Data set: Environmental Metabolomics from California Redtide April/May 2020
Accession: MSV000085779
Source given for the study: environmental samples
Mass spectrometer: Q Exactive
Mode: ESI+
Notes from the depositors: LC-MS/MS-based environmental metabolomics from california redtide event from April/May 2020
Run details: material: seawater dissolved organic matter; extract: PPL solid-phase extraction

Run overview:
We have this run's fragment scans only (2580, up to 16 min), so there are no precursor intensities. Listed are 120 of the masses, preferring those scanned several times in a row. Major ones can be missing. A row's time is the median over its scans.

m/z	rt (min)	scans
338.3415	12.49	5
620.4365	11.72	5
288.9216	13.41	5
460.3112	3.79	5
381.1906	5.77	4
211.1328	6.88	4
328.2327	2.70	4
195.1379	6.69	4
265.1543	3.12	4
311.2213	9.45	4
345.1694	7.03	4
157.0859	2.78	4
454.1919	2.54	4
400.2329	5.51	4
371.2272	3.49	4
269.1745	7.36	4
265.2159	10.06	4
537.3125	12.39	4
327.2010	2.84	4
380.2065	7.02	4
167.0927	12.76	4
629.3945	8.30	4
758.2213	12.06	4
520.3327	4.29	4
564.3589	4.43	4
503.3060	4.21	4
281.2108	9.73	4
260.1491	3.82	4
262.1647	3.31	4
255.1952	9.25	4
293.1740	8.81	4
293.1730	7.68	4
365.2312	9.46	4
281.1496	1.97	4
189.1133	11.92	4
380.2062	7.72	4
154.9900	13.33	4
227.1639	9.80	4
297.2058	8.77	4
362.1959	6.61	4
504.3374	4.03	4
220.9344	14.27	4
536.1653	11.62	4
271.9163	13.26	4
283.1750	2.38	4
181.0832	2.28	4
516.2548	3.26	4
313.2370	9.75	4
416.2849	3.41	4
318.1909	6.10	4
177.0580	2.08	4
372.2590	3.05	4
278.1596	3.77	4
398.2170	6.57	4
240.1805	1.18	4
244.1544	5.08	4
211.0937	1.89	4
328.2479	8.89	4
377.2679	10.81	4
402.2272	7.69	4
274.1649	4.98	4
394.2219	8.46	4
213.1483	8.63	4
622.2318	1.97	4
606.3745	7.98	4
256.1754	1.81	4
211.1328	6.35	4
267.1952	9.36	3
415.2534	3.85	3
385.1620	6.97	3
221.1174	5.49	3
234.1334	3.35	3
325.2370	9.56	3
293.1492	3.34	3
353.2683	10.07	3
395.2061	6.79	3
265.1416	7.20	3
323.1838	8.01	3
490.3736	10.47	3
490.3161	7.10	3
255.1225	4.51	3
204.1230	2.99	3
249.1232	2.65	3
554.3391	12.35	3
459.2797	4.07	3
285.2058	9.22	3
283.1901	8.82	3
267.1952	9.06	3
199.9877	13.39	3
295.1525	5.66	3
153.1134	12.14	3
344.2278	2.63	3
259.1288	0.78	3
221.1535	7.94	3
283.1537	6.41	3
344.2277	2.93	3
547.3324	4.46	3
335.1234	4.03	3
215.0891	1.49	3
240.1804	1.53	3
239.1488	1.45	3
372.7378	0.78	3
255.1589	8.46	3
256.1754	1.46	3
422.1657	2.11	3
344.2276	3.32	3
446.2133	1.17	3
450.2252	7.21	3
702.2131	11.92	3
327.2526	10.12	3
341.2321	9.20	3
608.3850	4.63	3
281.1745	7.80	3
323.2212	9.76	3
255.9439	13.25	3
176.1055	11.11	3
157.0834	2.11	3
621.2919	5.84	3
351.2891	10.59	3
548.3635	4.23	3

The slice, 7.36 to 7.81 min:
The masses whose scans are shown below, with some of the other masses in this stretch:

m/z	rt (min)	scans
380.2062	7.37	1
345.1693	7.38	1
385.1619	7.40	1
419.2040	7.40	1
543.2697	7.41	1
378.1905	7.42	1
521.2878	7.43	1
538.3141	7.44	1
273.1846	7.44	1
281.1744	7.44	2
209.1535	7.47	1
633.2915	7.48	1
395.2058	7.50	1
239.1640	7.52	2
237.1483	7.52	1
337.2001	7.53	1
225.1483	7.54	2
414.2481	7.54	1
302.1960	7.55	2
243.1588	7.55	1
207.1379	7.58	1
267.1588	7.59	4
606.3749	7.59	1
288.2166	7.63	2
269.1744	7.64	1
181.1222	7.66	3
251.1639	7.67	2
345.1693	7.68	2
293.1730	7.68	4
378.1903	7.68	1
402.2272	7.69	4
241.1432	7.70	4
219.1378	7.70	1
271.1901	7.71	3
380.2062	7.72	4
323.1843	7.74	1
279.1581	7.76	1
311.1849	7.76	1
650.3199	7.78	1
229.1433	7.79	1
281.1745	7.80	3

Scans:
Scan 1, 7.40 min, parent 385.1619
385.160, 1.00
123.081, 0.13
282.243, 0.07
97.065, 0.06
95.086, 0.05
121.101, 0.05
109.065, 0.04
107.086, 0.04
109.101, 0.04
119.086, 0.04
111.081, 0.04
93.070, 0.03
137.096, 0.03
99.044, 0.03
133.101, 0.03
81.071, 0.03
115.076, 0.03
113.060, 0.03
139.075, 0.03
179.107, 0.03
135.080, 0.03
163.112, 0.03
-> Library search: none. No confident formula. Fragments with one fitting formula: 119.086 C9H11+, 115.076 C6H11O2+, 113.060 C6H9O2+, 111.081 C7H11O+, 109.101 C8H13+, 109.065 C7H9O+, 107.086 C8H11+, 99.044 C5H7O2+, 97.065 C6H9O+, 95.086 C7H11+, 93.070 C7H9+, 81.071 C6H9+.

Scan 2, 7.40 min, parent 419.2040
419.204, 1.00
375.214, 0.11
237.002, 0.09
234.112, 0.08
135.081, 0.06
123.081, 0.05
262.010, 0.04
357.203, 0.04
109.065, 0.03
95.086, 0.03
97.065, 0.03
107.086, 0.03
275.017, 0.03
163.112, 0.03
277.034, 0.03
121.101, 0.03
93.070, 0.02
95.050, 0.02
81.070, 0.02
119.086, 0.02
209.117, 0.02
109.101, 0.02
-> Best ion formula, uncertain: C21H32NaO7+. Another ion of the same compound would help confirm this. Estimated probability 0.65.
Annotated peaks:
81.070 C6H9+
93.070 C7H9+
95.050 C6H7O+
95.086 C7H11+
97.065 C6H9O+
107.086 C8H11+
109.065 C7H9O+
109.101 C8H13+
119.086 C9H11+
163.112 C11H15O+
209.117 C12H17O3+
237.002 C8H6NaO7+
375.214 C20H32NaO5+
419.204 precursor

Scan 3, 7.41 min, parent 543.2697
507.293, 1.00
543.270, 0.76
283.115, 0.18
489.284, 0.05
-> Best ion formula, uncertain: C26H45ClNaO8+. Estimated probability 0.68.
Annotated peaks:
283.115 C12H20NaO6+
507.293 C26H44NaO8+
543.270 precursor

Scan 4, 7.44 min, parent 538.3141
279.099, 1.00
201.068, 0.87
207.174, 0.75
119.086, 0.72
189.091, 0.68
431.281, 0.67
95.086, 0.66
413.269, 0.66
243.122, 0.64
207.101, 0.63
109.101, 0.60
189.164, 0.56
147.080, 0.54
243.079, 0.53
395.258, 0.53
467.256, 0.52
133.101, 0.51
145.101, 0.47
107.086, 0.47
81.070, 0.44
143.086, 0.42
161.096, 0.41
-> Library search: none. Ranked ion formulas (unconfirmed): C25H49NO9P+ 0.41. Fragments with one fitting formula: 147.080 C10H11O+, 143.086 C11H11+, 119.086 C9H11+, 109.101 C8H13+, 107.086 C8H11+, 95.086 C7H11+, 81.070 C6H9+.

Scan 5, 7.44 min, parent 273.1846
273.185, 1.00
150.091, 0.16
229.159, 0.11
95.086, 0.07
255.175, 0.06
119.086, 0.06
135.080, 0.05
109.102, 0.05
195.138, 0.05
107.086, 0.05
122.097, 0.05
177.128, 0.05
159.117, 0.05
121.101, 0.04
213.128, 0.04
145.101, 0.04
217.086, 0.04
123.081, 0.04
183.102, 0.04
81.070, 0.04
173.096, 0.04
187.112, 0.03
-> Ion formula C18H25O2+; adduct and structure open. Estimated probability 1.00.
Annotated peaks:
81.070 C6H9+
95.086 C7H11+
107.086 C8H11+
109.102 C8H13+
119.086 C9H11+
159.117 C12H15+
173.096 C12H13O+
177.128 C12H17O+
187.112 C13H15O+
195.138 C12H19O2+
213.128 C15H17O+
229.159 C16H21O+
255.175 C18H23O+
273.185 precursor

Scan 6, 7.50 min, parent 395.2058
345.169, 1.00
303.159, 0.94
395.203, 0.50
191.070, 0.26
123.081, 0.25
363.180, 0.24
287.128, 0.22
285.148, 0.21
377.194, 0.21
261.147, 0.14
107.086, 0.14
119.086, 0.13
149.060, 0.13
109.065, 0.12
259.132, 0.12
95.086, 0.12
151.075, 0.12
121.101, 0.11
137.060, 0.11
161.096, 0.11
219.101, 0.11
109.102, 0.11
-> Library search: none. No confident formula. Mass differences fit CH4O to 363.180. Fragments with one fitting formula: 119.086 C9H11+, 109.102 C8H13+, 109.065 C7H9O+, 107.086 C8H11+, 95.086 C7H11+.

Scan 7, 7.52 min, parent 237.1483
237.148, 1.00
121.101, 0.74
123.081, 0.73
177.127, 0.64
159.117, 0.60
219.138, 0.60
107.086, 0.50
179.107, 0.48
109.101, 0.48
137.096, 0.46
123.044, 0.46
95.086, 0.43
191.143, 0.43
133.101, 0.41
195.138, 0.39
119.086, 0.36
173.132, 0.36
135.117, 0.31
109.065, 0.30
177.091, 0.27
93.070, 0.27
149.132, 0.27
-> Ion formula C14H21O3+; adduct and structure open. Estimated probability 1.00.
Candidates for C14H20O3 [M+H]+, with the chance of each:
CC(=O)C=C(C)C12OOC(C=C1C)CC2(C)C: 17%
CC(=O)C=C(C)C12OC1(C)C1OC1CC2(C)C: 5%
not listed: 78%
Annotated peaks:
93.070 C7H9+
95.086 C7H11+
107.086 C8H11+
109.065 C7H9O+
109.101 C8H13+
119.086 C9H11+
123.044 C7H7O2+
149.132 C11H17+
159.117 C12H15+
173.132 C13H17+
177.091 C11H13O2+
177.127 C12H17O+
179.107 C11H15O2+
191.143 C13H19O+
195.138 C12H19O2+
219.138 C14H19O2+
237.148 precursor

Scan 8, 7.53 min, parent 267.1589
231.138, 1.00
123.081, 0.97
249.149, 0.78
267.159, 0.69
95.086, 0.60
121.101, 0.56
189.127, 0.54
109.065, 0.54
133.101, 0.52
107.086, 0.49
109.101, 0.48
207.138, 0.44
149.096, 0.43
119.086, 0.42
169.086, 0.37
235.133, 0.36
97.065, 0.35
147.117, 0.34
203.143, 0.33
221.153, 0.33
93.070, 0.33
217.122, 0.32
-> Ion formula C15H23O4+; adduct and structure open. Estimated probability 1.00.
Annotated peaks:
93.070 C7H9+
95.086 C7H11+
97.065 C6H9O+
107.086 C8H11+
109.065 C7H9O+
109.101 C8H13+
119.086 C9H11+
147.117 C11H15+
149.096 C10H13O+
169.086 C9H13O3+
189.127 C13H17O+
203.143 C14H19O+
207.138 C13H19O2+
217.122 C14H17O2+
221.153 C14H21O2+
231.138 C15H19O2+
235.133 C14H19O3+
249.149 C15H21O3+
267.159 precursor

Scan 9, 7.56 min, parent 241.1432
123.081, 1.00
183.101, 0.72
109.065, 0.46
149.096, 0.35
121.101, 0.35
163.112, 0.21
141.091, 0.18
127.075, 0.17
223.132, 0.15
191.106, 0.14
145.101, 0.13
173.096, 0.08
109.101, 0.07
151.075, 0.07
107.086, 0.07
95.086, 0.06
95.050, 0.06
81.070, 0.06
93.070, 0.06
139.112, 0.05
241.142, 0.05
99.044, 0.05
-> Ion formula C13H21O4+; adduct and structure open. Estimated probability 1.00.
Annotated peaks:
81.070 C6H9+
93.070 C7H9+
95.050 C6H7O+
95.086 C7H11+
99.044 C5H7O2+
107.086 C8H11+
109.065 C7H9O+
109.101 C8H13+
127.075 C7H11O2+
139.112 C9H15O+
141.091 C8H13O2+
149.096 C10H13O+
151.075 C9H11O2+
163.112 C11H15O+
173.096 C12H13O+
183.101 C10H15O3+
191.106 C12H15O2+
223.132 C13H19O3+
241.142 precursor

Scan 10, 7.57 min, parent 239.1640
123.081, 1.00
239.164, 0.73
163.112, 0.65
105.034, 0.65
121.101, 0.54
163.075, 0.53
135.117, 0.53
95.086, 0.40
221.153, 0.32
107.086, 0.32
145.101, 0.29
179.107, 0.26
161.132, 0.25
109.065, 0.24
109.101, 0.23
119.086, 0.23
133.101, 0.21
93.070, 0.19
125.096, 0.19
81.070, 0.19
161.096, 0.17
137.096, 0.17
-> Ion C14H23O3+, likely [M+H]+ of C14H22O3; structure open. Estimated probability 0.89.
Annotated peaks:
81.070 C6H9+
93.070 C7H9+
95.086 C7H11+
105.034 C7H5O+
107.086 C8H11+
109.065 C7H9O+
109.101 C8H13+
119.086 C9H11+
125.096 C8H13O+
161.096 C11H13O+
161.132 C12H17+
163.112 C11H15O+
179.107 C11H15O2+
221.153 C14H21O2+
239.164 precursor

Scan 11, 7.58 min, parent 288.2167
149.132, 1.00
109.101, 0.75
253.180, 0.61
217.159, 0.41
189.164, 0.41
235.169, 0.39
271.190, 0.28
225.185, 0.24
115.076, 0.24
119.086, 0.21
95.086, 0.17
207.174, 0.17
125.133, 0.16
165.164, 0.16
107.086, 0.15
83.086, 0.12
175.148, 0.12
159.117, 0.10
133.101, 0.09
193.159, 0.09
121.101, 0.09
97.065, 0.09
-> Ion C15H30NO4+, likely [M+NH4]+ of C15H26O4; structure open. Estimated probability 0.98.
Annotated peaks:
83.086 C6H11+
95.086 C7H11+
97.065 C6H9O+
107.086 C8H11+
109.101 C8H13+
115.076 C6H11O2+
119.086 C9H11+
125.133 C9H17+
149.132 C11H17+
159.117 C12H15+
165.164 C12H21+
175.148 C13H19+
189.164 C14H21+
193.159 C13H21O+
207.174 C14H23O+
217.159 C15H21O+
225.185 C14H25O2+
235.169 C15H23O2+
253.180 C15H25O3+

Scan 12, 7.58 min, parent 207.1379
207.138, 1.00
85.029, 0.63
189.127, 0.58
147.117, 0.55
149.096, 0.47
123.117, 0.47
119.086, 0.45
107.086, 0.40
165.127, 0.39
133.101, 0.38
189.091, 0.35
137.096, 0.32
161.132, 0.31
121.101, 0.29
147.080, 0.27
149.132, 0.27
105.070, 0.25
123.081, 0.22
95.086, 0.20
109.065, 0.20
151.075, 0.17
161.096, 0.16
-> Ion formula C13H19O2+; adduct and structure open. Estimated probability 0.99.
Annotated peaks:
85.029 C4H5O2+
95.086 C7H11+
105.070 C8H9+
107.086 C8H11+
109.065 C7H9O+
119.086 C9H11+
123.117 C9H15+
147.080 C10H11O+
147.117 C11H15+
149.096 C10H13O+
149.132 C11H17+
151.075 C9H11O2+
161.096 C11H13O+
161.132 C12H17+
165.127 C11H17O+
189.127 C13H17O+
207.138 precursor

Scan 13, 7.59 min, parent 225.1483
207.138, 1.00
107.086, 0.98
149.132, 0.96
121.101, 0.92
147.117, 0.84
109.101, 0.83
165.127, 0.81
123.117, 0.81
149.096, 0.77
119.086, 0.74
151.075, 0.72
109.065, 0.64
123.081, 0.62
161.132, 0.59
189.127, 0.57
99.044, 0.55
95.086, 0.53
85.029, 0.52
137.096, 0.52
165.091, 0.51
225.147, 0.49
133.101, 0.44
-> Ion formula C13H21O3+; adduct and structure open. Estimated probability 1.00.
Annotated peaks:
85.029 C4H5O2+
95.086 C7H11+
99.044 C5H7O2+
107.086 C8H11+
109.065 C7H9O+
109.101 C8H13+
119.086 C9H11+
123.117 C9H15+
147.117 C11H15+
149.096 C10H13O+
149.132 C11H17+
151.075 C9H11O2+
161.132 C12H17+
165.091 C10H13O2+
165.127 C11H17O+
189.127 C13H17O+
207.138 C13H19O2+
225.147 precursor

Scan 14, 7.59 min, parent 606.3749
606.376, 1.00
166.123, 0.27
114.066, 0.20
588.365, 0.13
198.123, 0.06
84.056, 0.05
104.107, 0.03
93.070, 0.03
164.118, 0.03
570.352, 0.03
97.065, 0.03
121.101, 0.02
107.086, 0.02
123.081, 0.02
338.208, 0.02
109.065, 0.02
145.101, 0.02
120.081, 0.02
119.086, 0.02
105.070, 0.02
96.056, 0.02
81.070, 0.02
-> Best ion formula, uncertain: C32H52N3O8+. Estimated probability 0.61.
Annotated peaks:
81.070 C6H9+
84.056 C3H6N3+
93.070 C7H9+
96.056 C4H6N3+
97.065 C6H9O+
104.107 C5H14NO+
105.070 C8H9+
107.086 C8H11+
109.065 C7H9O+
114.066 C4H8N3O+
119.086 C9H11+
120.081 C8H10N+
164.118 C9H14N3+
166.123 C10H16NO+
198.123 C9H16N3O2+
338.208 C17H28N3O4+
588.365 C32H50N3O7+
606.376 precursor

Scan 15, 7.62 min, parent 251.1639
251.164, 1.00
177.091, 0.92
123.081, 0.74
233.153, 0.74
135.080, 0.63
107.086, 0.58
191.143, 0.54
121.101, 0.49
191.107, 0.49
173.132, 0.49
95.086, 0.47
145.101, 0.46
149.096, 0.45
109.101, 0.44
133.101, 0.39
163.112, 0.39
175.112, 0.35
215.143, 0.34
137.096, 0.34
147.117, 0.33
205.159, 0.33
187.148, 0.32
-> Ion formula C15H23O3+; adduct and structure open. Estimated probability 1.00.
Annotated peaks:
95.086 C7H11+
107.086 C8H11+
109.101 C8H13+
147.117 C11H15+
149.096 C10H13O+
163.112 C11H15O+
173.132 C13H17+
175.112 C12H15O+
177.091 C11H13O2+
187.148 C14H19+
191.107 C12H15O2+
191.143 C13H19O+
205.159 C14H21O+
215.143 C15H19O+
233.153 C15H21O2+
251.164 precursor

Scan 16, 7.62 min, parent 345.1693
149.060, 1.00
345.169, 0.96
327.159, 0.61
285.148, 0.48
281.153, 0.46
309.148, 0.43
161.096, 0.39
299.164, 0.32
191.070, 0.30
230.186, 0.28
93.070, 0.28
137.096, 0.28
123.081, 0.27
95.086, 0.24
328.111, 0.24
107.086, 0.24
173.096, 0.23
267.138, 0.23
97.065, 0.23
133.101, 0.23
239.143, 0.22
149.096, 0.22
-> Ion formula C20H25O5+; adduct and structure open. Estimated probability 1.00.
Annotated peaks:
93.070 C7H9+
95.086 C7H11+
97.065 C6H9O+
107.086 C8H11+
149.060 C9H9O2+
149.096 C10H13O+
161.096 C11H13O+
173.096 C12H13O+
191.070 C11H11O3+
239.143 C17H19O+
281.153 C19H21O2+
285.148 C18H21O3+
299.164 C19H23O3+
345.169 precursor

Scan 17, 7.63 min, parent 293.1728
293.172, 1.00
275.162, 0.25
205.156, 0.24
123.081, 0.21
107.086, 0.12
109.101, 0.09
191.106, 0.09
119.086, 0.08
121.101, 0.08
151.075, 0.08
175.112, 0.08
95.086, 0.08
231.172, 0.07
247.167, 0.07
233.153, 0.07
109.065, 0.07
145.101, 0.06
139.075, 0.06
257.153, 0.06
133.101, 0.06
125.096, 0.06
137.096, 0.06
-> Elutes with scan 11, and the two masses fit one molecule, C15H26O4, as [M+NH4]+ there and [M+Na]+ here. The ion is then C15H26NaO4+.
Annotated peaks:
95.086 C7H11+
107.086 C8H11+
109.065 C7H9O+
109.101 C8H13+
119.086 C9H11+
125.096 C8H13O+
139.075 C8H11O2+
151.075 C9H11O2+
175.112 C12H15O+
191.106 C12H15O2+
205.156 C12H22NaO+
231.172 C14H24NaO+
233.153 C15H21O2+
247.167 C14H24NaO2+
275.162 C15H24NaO3+
293.172 precursor

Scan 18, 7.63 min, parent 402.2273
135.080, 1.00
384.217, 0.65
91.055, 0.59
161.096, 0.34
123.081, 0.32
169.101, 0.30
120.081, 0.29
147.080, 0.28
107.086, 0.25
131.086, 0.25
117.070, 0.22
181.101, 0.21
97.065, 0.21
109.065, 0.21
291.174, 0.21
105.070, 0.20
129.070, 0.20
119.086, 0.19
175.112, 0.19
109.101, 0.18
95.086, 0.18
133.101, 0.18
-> Ion formula C23H32NO5+; adduct and structure open. Estimated probability 0.97.
Annotated peaks:
91.055 C7H7+
95.086 C7H11+
97.065 C6H9O+
105.070 C8H9+
107.086 C8H11+
109.065 C7H9O+
109.101 C8H13+
117.070 C9H9+
119.086 C9H11+
120.081 C8H10N+
129.070 C10H9+
131.086 C10H11+
147.080 C10H11O+
161.096 C11H13O+
169.101 C13H13+
175.112 C12H15O+
181.101 C14H13+
384.217 C23H30NO4+

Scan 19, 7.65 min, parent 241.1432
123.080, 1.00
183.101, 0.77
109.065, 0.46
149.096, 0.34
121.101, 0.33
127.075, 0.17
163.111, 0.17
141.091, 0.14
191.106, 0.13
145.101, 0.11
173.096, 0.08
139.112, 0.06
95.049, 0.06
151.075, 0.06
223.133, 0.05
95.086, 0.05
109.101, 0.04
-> Ion formula C13H21O4+; adduct and structure open. Estimated probability 1.00.
Annotated peaks:
95.049 C6H7O+
95.086 C7H11+
109.065 C7H9O+
109.101 C8H13+
127.075 C7H11O2+
139.112 C9H15O+
141.091 C8H13O2+
149.096 C10H13O+
151.075 C9H11O2+
163.111 C11H15O+
173.096 C12H13O+
183.101 C10H15O3+
191.106 C12H15O2+
223.133 C13H19O3+

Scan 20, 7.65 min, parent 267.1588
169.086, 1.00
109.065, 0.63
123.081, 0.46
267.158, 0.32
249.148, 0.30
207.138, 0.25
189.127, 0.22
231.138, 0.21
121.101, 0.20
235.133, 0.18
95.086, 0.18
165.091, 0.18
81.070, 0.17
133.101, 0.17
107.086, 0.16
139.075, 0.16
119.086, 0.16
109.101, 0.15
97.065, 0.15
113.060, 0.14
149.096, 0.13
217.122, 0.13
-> Ion formula C15H23O4+; adduct and structure open. Estimated probability 1.00.
Annotated peaks:
81.070 C6H9+
95.086 C7H11+
97.065 C6H9O+
107.086 C8H11+
109.065 C7H9O+
109.101 C8H13+
113.060 C6H9O2+
119.086 C9H11+
139.075 C8H11O2+
149.096 C10H13O+
165.091 C10H13O2+
169.086 C9H13O3+
189.127 C13H17O+
207.138 C13H19O2+
217.122 C14H17O2+
231.138 C15H19O2+
235.133 C14H19O3+
267.158 precursor

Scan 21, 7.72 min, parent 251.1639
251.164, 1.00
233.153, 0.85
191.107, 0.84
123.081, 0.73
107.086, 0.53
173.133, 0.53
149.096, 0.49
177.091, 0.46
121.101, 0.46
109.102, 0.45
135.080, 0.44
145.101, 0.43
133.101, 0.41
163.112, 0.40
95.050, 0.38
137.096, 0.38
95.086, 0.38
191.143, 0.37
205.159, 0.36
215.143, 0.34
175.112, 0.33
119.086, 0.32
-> Ion formula C15H23O3+; adduct and structure open. Estimated probability 1.00.
Annotated peaks:
95.050 C6H7O+
95.086 C7H11+
107.086 C8H11+
109.102 C8H13+
119.086 C9H11+
149.096 C10H13O+
163.112 C11H15O+
173.133 C13H17+
175.112 C12H15O+
177.091 C11H13O2+
191.107 C12H15O2+
191.143 C13H19O+
205.159 C14H21O+
215.143 C15H19O+
233.153 C15H21O2+
251.164 precursor

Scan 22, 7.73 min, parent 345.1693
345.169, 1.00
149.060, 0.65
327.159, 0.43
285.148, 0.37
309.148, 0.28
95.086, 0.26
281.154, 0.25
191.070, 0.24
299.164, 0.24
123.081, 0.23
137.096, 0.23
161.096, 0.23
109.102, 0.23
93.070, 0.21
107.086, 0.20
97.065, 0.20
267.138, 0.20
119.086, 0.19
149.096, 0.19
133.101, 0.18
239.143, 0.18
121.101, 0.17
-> Ion formula C20H25O5+; adduct and structure open. Estimated probability 1.00.
Annotated peaks:
93.070 C7H9+
95.086 C7H11+
97.065 C6H9O+
107.086 C8H11+
109.102 C8H13+
119.086 C9H11+
149.060 C9H9O2+
149.096 C10H13O+
161.096 C11H13O+
191.070 C11H11O3+
239.143 C17H19O+
267.138 C18H19O2+
281.154 C19H21O2+
285.148 C18H21O3+
299.164 C19H23O3+
309.148 C20H21O3+
327.159 C20H23O4+
345.169 precursor

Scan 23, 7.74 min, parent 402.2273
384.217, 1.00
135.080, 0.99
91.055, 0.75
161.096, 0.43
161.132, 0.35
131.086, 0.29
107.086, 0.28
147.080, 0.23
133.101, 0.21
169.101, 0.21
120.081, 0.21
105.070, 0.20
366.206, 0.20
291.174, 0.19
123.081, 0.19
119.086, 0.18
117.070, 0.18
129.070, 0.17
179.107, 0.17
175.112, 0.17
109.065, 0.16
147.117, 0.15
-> Ion formula C23H32NO5+; adduct and structure open. Estimated probability 0.97.
Annotated peaks:
91.055 C7H7+
105.070 C8H9+
107.086 C8H11+
109.065 C7H9O+
117.070 C9H9+
119.086 C9H11+
120.081 C8H10N+
129.070 C10H9+
131.086 C10H11+
147.080 C10H11O+
147.117 C11H15+
161.096 C11H13O+
161.132 C12H17+
169.101 C13H13+
175.112 C12H15O+
179.107 C11H15O2+
384.217 C23H30NO4+

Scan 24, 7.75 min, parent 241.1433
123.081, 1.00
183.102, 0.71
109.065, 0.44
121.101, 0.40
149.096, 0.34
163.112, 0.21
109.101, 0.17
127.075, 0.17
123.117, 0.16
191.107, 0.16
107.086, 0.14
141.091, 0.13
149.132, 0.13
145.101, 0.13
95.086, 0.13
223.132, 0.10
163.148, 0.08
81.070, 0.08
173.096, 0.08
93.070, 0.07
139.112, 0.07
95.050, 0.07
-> Ion formula C13H21O4+; adduct and structure open. Estimated probability 1.00.
Annotated peaks:
81.070 C6H9+
93.070 C7H9+
95.050 C6H7O+
95.086 C7H11+
107.086 C8H11+
109.065 C7H9O+
109.101 C8H13+
123.117 C9H15+
127.075 C7H11O2+
139.112 C9H15O+
141.091 C8H13O2+
149.096 C10H13O+
149.132 C11H17+
163.112 C11H15O+
163.148 C12H19+
173.096 C12H13O+
183.102 C10H15O3+
191.107 C12H15O2+

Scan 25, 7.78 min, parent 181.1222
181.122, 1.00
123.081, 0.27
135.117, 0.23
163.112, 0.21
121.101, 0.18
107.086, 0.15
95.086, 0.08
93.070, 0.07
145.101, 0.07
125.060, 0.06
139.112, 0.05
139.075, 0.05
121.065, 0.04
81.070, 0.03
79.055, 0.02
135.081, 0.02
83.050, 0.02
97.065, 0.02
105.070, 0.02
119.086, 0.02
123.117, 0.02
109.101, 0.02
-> Formula C11H16O2, ion [M+H]+. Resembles Dihydroactinidiolide (CC1(C)CCCC2(C)OC(=O)C=C12) but not peak for peak; possibly an isomer. Class: Benzofurans.
Annotated peaks:
79.055 C6H7+
81.070 C6H9+
93.070 C7H9+
95.086 C7H11+
97.065 C6H9O+
105.070 C8H9+
107.086 C8H11+
109.101 C8H13+
119.086 C9H11+
121.065 C8H9O+
125.060 C7H9O2+
139.075 C8H11O2+
163.112 C11H15O+
181.122 precursor

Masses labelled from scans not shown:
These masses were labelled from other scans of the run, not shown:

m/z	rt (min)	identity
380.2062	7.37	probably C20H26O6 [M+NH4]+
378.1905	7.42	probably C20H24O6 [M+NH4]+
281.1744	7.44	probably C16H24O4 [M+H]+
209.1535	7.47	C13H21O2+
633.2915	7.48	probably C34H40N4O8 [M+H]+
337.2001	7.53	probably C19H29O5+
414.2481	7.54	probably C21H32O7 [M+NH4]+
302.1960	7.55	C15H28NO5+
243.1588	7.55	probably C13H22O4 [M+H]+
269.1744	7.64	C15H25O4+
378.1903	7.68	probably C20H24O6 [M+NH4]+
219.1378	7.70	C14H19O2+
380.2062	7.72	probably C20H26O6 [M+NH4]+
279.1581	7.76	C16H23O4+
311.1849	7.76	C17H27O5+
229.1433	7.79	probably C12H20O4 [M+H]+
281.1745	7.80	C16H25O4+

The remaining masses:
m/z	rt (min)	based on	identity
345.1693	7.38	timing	probably [M+H-H2O]+ of the molecule that gives 380.2062 (C20H26O6)
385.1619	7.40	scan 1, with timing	probably [M+Na]+ of the molecule that gives 380.2062 (C20H26O6)
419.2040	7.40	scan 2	tentatively C21H32NaO7+
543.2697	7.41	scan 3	tentatively C26H45ClNaO8+
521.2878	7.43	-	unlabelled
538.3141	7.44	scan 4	unlabelled
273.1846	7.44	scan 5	C18H25O2+
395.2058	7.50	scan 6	unlabelled
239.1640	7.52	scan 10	probably C14H22O3 [M+H]+
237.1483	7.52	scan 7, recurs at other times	C14H21O3+ (perhaps background, or a peak's tail)
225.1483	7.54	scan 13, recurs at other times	C13H21O3+ (perhaps background, or a peak's tail)
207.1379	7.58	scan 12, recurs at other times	C13H19O2+ (perhaps background, or a peak's tail)
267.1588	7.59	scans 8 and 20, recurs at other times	C15H23O4+ (perhaps background, or a peak's tail)
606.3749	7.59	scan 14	tentatively C32H52N3O8+
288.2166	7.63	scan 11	probably C15H26O4 [M+NH4]+
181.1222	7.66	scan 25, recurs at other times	tentatively Dihydroactinidiolide or an isomer, C11H16O2 [M+H]+ (perhaps background, or a peak's tail)
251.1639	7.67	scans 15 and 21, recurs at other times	C15H23O3+ (perhaps background, or a peak's tail)
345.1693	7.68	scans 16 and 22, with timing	probably [M+H-H2O]+ of the molecule that gives 380.2062 (C20H26O6)
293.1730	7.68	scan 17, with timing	probably [M+Na]+ of the molecule that gives 288.2166 (C15H26O4)
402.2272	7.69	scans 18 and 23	C23H32NO5+
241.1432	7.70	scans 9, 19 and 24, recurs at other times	C13H21O4+ (perhaps background, or a peak's tail)
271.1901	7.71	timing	probably [M+H]+ of the molecule that gives 288.2166 (C15H26O4)
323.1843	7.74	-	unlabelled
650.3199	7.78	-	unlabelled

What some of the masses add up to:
- At 7.37 min, 3 masses probably come from one molecule, C20H26O6: 380.2062 [M+NH4]+, 385.1619 [M+Na]+ and 345.1693 [M+H-H2O]+.
- At 7.63 min, 3 masses probably come from one molecule, C15H26O4: 288.2166 [M+NH4]+, 271.1901 [M+H]+ and 293.1730 [M+Na]+.
- At 7.72 min, 2 masses probably come from one molecule, C20H26O6: 380.2062 [M+NH4]+ and 345.1693 [M+H-H2O]+.